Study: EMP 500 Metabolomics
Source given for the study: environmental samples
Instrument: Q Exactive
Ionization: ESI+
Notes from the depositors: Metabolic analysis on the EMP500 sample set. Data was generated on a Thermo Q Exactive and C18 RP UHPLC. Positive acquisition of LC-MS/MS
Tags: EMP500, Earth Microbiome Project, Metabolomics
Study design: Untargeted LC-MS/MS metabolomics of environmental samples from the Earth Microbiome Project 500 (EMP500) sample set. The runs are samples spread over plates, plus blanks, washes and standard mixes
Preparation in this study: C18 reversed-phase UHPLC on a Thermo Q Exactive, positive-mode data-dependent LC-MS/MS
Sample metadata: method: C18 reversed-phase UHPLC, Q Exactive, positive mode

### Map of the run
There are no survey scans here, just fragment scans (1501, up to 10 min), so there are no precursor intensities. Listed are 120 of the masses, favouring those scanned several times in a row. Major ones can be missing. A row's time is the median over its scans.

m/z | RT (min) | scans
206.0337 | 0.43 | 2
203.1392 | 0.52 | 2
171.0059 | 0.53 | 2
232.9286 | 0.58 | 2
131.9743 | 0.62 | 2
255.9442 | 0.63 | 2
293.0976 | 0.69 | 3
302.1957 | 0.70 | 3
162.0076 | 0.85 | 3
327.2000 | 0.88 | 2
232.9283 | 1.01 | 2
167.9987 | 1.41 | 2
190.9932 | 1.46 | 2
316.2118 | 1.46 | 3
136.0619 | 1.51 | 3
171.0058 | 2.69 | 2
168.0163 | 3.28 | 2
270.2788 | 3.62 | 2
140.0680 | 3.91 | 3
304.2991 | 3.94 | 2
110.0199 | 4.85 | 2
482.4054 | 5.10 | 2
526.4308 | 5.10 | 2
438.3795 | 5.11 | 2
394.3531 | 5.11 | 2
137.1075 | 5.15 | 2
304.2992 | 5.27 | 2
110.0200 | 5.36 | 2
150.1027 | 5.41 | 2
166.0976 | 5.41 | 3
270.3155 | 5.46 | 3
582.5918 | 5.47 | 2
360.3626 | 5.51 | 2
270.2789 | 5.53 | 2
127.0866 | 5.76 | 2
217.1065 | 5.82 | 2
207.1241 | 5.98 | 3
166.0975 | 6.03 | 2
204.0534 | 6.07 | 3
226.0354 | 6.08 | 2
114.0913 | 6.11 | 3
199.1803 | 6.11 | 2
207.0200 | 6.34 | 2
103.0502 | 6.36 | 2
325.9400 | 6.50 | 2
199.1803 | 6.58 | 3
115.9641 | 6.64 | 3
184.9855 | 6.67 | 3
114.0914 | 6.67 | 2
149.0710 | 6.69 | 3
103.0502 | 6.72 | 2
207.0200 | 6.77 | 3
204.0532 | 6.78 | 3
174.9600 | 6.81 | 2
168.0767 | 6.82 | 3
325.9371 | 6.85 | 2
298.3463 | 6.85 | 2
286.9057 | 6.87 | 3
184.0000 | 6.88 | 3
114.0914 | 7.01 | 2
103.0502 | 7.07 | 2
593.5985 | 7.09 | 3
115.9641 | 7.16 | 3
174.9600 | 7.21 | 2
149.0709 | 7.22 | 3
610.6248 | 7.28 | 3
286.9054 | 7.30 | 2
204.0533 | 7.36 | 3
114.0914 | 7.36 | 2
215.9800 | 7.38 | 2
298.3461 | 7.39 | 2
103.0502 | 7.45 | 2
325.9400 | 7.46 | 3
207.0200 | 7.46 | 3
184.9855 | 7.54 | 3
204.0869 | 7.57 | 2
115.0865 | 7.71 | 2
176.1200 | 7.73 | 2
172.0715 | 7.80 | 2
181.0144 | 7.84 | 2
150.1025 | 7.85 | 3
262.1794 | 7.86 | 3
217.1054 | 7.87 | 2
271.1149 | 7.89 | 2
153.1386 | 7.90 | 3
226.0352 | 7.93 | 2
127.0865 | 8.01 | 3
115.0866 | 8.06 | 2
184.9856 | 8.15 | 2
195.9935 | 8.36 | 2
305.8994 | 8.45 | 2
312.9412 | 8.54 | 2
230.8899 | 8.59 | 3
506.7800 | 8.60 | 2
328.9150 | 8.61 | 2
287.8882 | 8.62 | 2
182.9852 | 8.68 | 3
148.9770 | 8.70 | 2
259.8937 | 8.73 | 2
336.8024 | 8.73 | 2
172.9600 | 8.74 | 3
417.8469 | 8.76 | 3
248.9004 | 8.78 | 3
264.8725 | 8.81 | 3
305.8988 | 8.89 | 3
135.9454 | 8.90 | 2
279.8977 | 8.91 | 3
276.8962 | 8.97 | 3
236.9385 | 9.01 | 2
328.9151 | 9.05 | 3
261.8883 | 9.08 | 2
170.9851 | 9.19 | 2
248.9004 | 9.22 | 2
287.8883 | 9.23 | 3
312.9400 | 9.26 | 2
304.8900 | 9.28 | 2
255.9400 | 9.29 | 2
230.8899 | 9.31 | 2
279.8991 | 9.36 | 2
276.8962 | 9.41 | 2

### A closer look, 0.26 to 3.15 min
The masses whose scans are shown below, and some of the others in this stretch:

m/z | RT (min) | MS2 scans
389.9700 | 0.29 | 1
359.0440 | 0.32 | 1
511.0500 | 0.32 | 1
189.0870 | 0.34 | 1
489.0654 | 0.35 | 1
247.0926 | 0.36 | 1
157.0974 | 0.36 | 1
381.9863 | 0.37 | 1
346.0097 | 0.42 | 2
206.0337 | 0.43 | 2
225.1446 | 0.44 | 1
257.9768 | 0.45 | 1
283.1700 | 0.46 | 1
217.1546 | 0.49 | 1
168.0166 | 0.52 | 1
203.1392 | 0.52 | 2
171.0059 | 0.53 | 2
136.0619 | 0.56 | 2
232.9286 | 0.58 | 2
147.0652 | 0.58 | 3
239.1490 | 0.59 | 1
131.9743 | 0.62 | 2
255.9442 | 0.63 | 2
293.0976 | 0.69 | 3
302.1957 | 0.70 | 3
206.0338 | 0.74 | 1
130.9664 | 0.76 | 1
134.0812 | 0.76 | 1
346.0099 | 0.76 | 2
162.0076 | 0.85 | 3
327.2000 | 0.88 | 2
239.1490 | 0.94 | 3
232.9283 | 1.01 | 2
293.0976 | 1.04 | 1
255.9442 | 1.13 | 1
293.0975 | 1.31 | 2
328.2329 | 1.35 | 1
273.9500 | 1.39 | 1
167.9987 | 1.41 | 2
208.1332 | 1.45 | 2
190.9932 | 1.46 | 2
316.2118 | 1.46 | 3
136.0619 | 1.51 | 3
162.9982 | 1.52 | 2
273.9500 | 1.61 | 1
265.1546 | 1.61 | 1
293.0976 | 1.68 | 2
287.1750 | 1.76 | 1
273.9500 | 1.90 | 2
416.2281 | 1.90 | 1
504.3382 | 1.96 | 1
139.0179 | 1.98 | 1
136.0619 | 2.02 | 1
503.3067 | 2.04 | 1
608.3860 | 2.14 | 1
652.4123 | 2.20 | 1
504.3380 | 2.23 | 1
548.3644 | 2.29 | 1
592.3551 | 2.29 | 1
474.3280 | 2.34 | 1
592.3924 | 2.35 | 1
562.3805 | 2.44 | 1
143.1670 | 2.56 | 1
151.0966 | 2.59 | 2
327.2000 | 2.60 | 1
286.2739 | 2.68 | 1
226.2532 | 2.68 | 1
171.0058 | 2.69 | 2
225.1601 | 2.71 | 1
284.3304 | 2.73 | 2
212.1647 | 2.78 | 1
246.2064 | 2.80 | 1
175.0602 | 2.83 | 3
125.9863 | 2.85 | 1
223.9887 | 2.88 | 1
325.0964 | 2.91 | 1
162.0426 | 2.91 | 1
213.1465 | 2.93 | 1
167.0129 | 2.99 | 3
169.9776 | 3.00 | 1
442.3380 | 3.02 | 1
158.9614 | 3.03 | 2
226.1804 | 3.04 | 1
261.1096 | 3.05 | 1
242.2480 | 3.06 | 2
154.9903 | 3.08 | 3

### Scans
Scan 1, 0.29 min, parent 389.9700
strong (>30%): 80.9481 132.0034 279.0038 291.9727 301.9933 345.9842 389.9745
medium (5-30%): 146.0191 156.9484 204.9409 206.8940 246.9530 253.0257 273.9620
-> Likely inorganic or metal-containing ion.

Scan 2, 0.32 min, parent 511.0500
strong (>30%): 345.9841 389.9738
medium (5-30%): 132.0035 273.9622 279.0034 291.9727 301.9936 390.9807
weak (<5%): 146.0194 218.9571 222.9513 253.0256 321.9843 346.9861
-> Likely inorganic or metal-containing ion.

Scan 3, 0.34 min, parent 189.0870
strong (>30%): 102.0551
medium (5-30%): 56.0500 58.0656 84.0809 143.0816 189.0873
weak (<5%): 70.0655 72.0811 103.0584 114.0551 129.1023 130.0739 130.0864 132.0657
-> Ion formula C7H13N2O4+; adduct and structure open. Likely class: Carboxylic acids and derivatives. Possibly formed in the source.
Peak assignments:
56.0500: C3H6N+
58.0656: C3H8N+
72.0811: C4H10N+
84.0809: C5H10N+
102.0551: C4H8NO2+ (C3H5NO2 lost)
143.0816: C6H11N2O2+ (CH2O2 lost)
189.0873: precursor

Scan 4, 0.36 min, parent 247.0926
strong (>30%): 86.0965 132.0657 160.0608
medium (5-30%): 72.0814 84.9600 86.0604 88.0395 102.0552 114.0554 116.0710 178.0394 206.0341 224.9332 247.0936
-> Ion formula C9H15N2O6+; adduct and structure open. Likely class: Carboxylic acids and derivatives.
Peak assignments:
72.0814: C4H10N+
86.0604: C4H8NO+
86.0965: C5H12N+
88.0395: C3H6NO2+
102.0552: C4H8NO2+
114.0554: C5H8NO2+
116.0710: C5H10NO2+
132.0657: C5H10NO3+
160.0608: C6H10NO4+ (C3H5NO2 lost)
247.0936: precursor

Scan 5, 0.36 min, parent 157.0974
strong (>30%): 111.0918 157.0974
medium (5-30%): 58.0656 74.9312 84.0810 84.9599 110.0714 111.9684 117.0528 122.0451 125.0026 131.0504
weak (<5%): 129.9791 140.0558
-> C7H13N2O2+; most likely C7H12N2O2 as [M+H]+. No structure assigned.

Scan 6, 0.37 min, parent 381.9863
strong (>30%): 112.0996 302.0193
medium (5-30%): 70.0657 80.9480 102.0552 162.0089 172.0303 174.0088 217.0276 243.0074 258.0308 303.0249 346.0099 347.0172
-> Reads as iron adduct ion (FeC13H12NO9+).

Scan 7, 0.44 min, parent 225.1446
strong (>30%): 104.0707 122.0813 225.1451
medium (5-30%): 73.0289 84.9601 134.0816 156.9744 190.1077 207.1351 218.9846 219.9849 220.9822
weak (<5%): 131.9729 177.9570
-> Tentative composition C8H21N2O5+.
Peak assignments:
73.0289: C3H5O2+
104.0707: C4H10NO2+
122.0813: C4H12NO3+
134.0816: C5H12NO3+ (C3H9NO2 lost)
190.1077: C8H16NO4+ (H2O + NH3 lost)
207.1351: C8H19N2O4+ (H2O lost)
225.1451: precursor

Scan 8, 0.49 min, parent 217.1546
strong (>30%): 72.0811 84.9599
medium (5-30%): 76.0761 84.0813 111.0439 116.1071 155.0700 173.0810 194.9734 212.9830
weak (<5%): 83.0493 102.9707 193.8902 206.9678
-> Tentative composition C10H21N2O3+. Likely class: Carboxylic acids and derivatives.
Candidates for C10H20N2O3 [M+H]+, with the chance of each:
Valylvaline, CC(C)C(N)C(=O)NC(C(=O)O)C(C)C 33%
something else 67%
Peak assignments:
72.0811: C4H10N+
76.0761: C3H10NO+
83.0493: C5H7O+
84.0813: C5H10N+
111.0439: C6H7O2+
116.1071: C6H14NO+

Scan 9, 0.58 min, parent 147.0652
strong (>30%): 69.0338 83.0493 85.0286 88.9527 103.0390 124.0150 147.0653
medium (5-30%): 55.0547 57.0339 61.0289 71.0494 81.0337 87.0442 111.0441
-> Ion formula C6H11O4+; adduct and structure open. Possibly formed in the source.
Peak assignments:
55.0547: C4H7+ (C2H4O4 lost)
57.0339: C3H5O+ (C3H6O3 lost)
61.0289: C2H5O2+ (C4H6O2 lost)
69.0338: C4H5O+ (C2H6O3 lost)
71.0494: C4H7O+ (C2H4O3 lost)
81.0337: C5H5O+
83.0493: C5H7O+ (CH2O2 + H2O lost)
85.0286: C4H5O2+ (C2H6O2 lost)
87.0442: C4H7O2+ (C2H4O2 lost)
103.0390: C4H7O3+ (C2H4O lost)
111.0441: C6H7O2+ (2 H2O lost)
147.0653: precursor

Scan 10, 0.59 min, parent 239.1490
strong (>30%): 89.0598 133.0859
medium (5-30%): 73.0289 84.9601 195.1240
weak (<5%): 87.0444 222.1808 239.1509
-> Ion formula C10H23O6+; adduct and structure open. Likely class: Organooxygen compounds. Possibly formed in the source.
Peak assignments:
73.0289: C3H5O2+
89.0598: C4H9O2+
133.0859: C6H13O3+
239.1509: precursor

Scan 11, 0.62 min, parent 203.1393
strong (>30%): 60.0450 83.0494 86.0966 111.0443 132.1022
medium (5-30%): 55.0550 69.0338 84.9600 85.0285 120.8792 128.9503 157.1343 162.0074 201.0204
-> C9H19N2O3+; most likely C9H18N2O3 as [M+H]+. No structure assigned. Likely class: Carboxylic acids and derivatives.
Peak assignments:
55.0550: C4H7+
60.0450: C2H6NO+
69.0338: C4H5O+
83.0494: C5H7O+
85.0285: C4H5O2+
86.0966: C5H12N+
111.0443: C6H7O2+
132.1022: C6H14NO2+ (C3H5NO lost)
157.1343: C8H17N2O+ (CH2O2 lost)

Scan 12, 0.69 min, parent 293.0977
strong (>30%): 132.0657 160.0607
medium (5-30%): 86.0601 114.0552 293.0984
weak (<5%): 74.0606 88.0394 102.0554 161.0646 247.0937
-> [M+H]+ of EDTA (C10H16N2O8); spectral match. O=C(O)CN(CCN(CC(=O)O)CC(=O)O)CC(=O)O. Class: Organic acids and derivatives / Carboxylic acids and derivatives.
Peak assignments:
74.0606: C3H8NO+
86.0601: C4H8NO+
88.0394: C3H6NO2+
102.0554: C4H8NO2+
114.0552: C5H8NO2+
132.0657: C5H10NO3+
160.0607: C6H10NO4+
293.0984: precursor

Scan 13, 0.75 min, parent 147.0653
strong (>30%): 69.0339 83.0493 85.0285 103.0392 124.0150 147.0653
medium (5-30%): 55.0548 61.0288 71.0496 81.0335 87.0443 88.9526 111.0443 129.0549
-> Ion formula C6H11O4+; adduct and structure open. Possibly formed in the source.
Peak assignments:
55.0548: C4H7+ (C2H4O4 lost)
61.0288: C2H5O2+ (C4H6O2 lost)
69.0339: C4H5O+ (C2H6O3 lost)
71.0496: C4H7O+ (C2H4O3 lost)
81.0335: C5H5O+
83.0493: C5H7O+ (CH2O2 + H2O lost)
85.0285: C4H5O2+ (C2H6O2 lost)
87.0443: C4H7O2+ (C2H4O2 lost)
103.0392: C4H7O3+ (C2H4O lost)
111.0443: C6H7O2+ (2 H2O lost)
129.0549: C6H9O3+ (H2O lost)
147.0653: precursor

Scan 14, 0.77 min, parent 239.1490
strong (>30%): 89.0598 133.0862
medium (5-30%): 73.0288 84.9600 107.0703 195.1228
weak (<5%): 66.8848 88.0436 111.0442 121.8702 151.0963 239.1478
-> Ion formula C10H23O6+; adduct and structure open. Likely class: Organooxygen compounds.
Peak assignments:
73.0288: C3H5O2+
89.0598: C4H9O2+
107.0703: C4H11O3+
133.0862: C6H13O3+
195.1228: C8H19O5+ (C2H4O lost)
239.1478: precursor

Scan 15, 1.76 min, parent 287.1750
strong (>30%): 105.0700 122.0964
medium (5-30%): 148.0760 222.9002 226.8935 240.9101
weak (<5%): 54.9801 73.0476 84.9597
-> Ion formula C17H23N2O2+; adduct and structure open.
Peak assignments:
105.0700: C8H9+
122.0964: C8H12N+
148.0760: C9H10NO+

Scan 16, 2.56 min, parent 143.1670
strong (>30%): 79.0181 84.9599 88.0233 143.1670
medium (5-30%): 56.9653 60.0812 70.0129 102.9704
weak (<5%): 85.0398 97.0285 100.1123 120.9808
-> Formula: undetermined. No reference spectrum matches.

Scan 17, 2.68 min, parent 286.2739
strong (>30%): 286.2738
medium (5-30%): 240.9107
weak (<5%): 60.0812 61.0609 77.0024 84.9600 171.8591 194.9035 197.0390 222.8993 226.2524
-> Tentative composition C17H36NO2+.

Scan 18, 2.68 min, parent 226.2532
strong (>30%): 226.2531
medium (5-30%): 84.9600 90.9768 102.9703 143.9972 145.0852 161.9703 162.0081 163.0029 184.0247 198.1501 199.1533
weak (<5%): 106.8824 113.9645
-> Formula: undetermined. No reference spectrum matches.

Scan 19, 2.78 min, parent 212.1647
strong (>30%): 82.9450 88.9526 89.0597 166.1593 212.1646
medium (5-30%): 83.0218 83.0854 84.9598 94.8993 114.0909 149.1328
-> C12H22NO2+; most likely C12H21NO2 as [M+H]+. No structure assigned.

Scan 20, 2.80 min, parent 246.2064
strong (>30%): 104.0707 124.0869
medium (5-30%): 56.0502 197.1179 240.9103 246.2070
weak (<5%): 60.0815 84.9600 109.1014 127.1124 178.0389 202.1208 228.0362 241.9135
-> C13H28NO3+; most likely C13H27NO3 as [M+H]+. No structure assigned.
Peak assignments:
56.0502: C3H6N+
104.0707: C4H10NO2+
109.1014: C8H13+
246.2070: precursor

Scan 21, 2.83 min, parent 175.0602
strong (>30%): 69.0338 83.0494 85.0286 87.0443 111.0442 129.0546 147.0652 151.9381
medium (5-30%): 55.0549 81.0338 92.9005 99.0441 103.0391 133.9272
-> C7H11O5+; most likely C7H10O5 as [M+H]+. No structure assigned.
Candidates, with the chance of each:
O=COC1COC2C(O)COC12 as [M+H]+ 41%
[2-(3,4-dihydroxyoxolan-2-yl)-2-hydroxyethyl] formate, O=COCC(O)C1OCC(O)C1O as [M+H-H2O]+ 6%
3,5,10,11-tetraoxatricyclo[6.2.1.02,6]undecan-7-ol, OC1C2COC(O2)C2OCOC12 as [M+H]+ 6%
something else 47%
Peak assignments:
55.0549: C4H7+
69.0338: C4H5O+
81.0338: C5H5O+ (C2H6O4 lost)
83.0494: C5H7O+ (C2H4O4 lost)
85.0286: C4H5O2+ (C3H6O3 lost)
87.0443: C4H7O2+ (C3H4O3 lost)
99.0441: C5H7O2+ (C2H4O3 lost)
103.0391: C4H7O3+ (C3H4O2 lost)
111.0442: C6H7O2+ (CH2O2 + H2O lost)
129.0546: C6H9O3+ (CH2O2 lost)
147.0652: C6H11O4+ (CO lost)

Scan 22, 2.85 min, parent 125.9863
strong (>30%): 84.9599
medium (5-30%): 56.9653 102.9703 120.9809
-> Reads as calcium adduct ion (CaC3H4NO2+).

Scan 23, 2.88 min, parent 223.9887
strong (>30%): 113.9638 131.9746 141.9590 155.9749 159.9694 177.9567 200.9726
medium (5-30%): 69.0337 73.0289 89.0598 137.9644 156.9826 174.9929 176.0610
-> Likely inorganic or metal-containing ion.

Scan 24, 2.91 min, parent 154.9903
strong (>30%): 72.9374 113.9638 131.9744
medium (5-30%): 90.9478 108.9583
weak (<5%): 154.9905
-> Likely inorganic or metal-containing ion.

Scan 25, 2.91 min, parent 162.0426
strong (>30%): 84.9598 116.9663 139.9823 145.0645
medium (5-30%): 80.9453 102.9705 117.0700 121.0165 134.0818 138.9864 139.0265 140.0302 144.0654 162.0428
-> Formula: undetermined. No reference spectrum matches.

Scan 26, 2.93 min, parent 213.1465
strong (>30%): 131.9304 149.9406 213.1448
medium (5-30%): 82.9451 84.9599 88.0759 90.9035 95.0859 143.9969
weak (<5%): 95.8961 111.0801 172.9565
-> Likely inorganic or metal-containing ion. A better scan would help confirm this.

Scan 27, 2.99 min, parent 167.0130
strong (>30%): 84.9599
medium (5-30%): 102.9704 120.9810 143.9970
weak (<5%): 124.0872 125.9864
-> Likely inorganic or metal-containing ion.

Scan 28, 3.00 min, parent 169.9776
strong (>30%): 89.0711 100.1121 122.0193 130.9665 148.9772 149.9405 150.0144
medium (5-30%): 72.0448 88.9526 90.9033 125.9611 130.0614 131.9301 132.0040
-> Likely inorganic or metal-containing ion.

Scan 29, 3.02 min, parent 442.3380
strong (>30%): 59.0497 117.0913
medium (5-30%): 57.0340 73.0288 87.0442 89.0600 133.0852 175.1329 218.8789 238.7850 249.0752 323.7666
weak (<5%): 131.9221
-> [M+NH4]+ of C21H44O8; best candidate, uncertain: PPG (7), CC(O)COC(C)COC(C)COC(C)COC(C)COC(C)COC(C)CO. Likely class: Organooxygen compounds.
Candidates for C21H44O8 [M+NH4]+, with the chance of each:
PPG (7), CC(O)COC(C)COC(C)COC(C)COC(C)COC(C)COC(C)CO 64%
CC(O)COCC(C)OCC(C)OCC(C)OCC(C)OCC(C)OCC(C)O 6%
something else 30%
Peak assignments:
57.0340: C3H5O+
59.0497: C3H7O+
73.0288: C3H5O2+
87.0442: C4H7O2+
89.0600: C4H9O2+
117.0913: C6H13O2+
133.0852: C6H13O3+
175.1329: C9H19O3+

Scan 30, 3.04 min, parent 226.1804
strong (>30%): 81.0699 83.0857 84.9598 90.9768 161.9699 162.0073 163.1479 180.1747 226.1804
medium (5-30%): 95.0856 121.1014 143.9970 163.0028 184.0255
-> Tentative composition C13H24NO2+.
Peak assignments:
81.0699: C6H9+
83.0857: C6H11+
95.0856: C7H11+
121.1014: C9H13+
163.1479: C12H19+ (CH5NO2 lost)
180.1747: C12H22N+ (CH2O2 lost)
226.1804: precursor

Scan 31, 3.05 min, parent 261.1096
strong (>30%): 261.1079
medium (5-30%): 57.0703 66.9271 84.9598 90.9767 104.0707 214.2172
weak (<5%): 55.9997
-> Small ions: 104.0707 C4H10NO2+, 57.0703 C4H9+. Formula: undetermined. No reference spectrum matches.

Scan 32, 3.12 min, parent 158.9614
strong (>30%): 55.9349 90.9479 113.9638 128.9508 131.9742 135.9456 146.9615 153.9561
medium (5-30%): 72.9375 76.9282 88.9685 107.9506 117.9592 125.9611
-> Likely salt cluster ion.

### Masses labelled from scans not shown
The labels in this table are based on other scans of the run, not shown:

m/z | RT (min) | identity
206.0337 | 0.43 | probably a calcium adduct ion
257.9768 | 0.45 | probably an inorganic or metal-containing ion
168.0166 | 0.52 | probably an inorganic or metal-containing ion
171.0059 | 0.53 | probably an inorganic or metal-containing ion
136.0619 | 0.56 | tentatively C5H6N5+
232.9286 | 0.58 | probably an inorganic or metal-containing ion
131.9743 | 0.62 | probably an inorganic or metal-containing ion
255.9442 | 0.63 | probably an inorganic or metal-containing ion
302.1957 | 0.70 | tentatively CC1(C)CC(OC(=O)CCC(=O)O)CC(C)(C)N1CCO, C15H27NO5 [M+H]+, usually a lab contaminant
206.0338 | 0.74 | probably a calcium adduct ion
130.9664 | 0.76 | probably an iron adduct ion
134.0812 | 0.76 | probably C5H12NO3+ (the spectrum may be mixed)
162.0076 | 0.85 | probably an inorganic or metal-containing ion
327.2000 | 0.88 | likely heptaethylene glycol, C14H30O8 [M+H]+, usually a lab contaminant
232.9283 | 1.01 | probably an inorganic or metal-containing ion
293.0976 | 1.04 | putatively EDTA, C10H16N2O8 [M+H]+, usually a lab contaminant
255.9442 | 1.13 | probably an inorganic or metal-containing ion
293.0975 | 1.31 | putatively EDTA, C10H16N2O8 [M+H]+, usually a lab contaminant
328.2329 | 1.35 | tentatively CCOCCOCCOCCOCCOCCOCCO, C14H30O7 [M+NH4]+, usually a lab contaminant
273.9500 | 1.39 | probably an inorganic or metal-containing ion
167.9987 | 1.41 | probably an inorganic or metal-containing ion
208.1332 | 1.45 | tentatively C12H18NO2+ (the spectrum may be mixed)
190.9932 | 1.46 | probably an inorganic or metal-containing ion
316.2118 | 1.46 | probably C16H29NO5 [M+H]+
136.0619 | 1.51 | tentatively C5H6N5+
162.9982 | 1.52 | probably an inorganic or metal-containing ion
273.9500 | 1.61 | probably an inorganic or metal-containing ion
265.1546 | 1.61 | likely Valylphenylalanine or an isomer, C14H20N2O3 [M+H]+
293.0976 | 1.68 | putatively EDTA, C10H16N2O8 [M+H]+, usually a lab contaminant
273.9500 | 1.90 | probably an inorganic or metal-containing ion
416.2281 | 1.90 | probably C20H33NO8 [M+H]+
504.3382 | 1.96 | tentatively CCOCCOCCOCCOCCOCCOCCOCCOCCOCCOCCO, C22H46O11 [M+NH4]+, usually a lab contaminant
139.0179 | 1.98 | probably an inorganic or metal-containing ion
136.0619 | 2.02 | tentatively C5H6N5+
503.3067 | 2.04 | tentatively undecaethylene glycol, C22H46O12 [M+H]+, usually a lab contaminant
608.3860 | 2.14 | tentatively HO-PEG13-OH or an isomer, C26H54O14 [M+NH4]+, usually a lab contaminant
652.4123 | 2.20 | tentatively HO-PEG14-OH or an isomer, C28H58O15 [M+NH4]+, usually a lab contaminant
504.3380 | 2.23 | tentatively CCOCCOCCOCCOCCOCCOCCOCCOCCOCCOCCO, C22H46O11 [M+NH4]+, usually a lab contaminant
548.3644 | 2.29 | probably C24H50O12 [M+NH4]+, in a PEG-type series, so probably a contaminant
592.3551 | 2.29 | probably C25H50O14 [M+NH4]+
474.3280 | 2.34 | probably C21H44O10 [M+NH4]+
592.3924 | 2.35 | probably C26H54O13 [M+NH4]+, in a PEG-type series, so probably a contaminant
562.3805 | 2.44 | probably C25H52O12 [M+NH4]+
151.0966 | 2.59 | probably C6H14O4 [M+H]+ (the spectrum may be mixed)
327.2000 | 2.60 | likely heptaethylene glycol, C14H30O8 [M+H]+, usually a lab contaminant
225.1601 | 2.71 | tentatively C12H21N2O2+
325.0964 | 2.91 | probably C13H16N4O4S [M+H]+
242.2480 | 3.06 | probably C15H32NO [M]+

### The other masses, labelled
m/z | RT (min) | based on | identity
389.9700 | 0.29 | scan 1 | probably an inorganic or metal-containing ion
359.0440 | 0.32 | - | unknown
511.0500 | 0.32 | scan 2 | probably an inorganic or metal-containing ion
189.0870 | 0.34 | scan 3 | C7H13N2O4+
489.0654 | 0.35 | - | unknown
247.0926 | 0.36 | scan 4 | C9H15N2O6+
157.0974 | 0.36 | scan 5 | probably C7H12N2O2 [M+H]+
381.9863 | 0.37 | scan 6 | probably an iron adduct ion
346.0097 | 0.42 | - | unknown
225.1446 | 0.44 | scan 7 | tentatively C8H21N2O5+
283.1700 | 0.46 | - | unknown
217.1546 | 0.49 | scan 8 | tentatively C10H21N2O3+
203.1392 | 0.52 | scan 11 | probably C9H18N2O3 [M+H]+
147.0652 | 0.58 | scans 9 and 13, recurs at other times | C6H11O4+ (perhaps background, or a peak's tail)
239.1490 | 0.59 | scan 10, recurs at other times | C10H23O6+ (perhaps background, or a peak's tail)
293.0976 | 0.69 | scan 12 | putatively EDTA, C10H16N2O8 [M+H]+, usually a lab contaminant
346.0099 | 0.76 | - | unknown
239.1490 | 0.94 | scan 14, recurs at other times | C10H23O6+ (perhaps background, or a peak's tail)
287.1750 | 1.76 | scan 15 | C17H23N2O2+
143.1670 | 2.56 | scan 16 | unknown
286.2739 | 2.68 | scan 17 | tentatively C17H36NO2+
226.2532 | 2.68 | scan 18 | unknown
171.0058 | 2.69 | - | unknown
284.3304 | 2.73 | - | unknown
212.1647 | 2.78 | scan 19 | probably C12H21NO2 [M+H]+
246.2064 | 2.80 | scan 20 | probably C13H27NO3 [M+H]+
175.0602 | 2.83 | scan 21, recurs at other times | probably C7H10O5 [M+H]+ (perhaps background, or a peak's tail)
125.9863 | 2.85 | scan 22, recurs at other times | probably a calcium adduct ion (perhaps background, or a peak's tail)
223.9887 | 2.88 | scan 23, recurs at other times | probably an inorganic or metal-containing ion (perhaps background, or a peak's tail)
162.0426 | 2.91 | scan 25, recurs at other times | unknown (perhaps background, or a peak's tail)
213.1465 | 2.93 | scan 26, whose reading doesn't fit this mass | unknown
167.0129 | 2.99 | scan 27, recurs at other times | probably an inorganic or metal-containing ion (perhaps background, or a peak's tail)
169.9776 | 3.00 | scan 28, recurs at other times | probably an inorganic or metal-containing ion (perhaps background, or a peak's tail)
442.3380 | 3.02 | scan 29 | tentatively PPG (7), C21H44O8 [M+NH4]+, usually a lab contaminant
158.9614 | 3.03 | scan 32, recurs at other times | probably a salt cluster ion (perhaps background, or a peak's tail)
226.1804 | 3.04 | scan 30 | tentatively C13H24NO2+
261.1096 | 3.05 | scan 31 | unknown
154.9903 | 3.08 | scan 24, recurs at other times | probably an inorganic or metal-containing ion (perhaps background, or a peak's tail)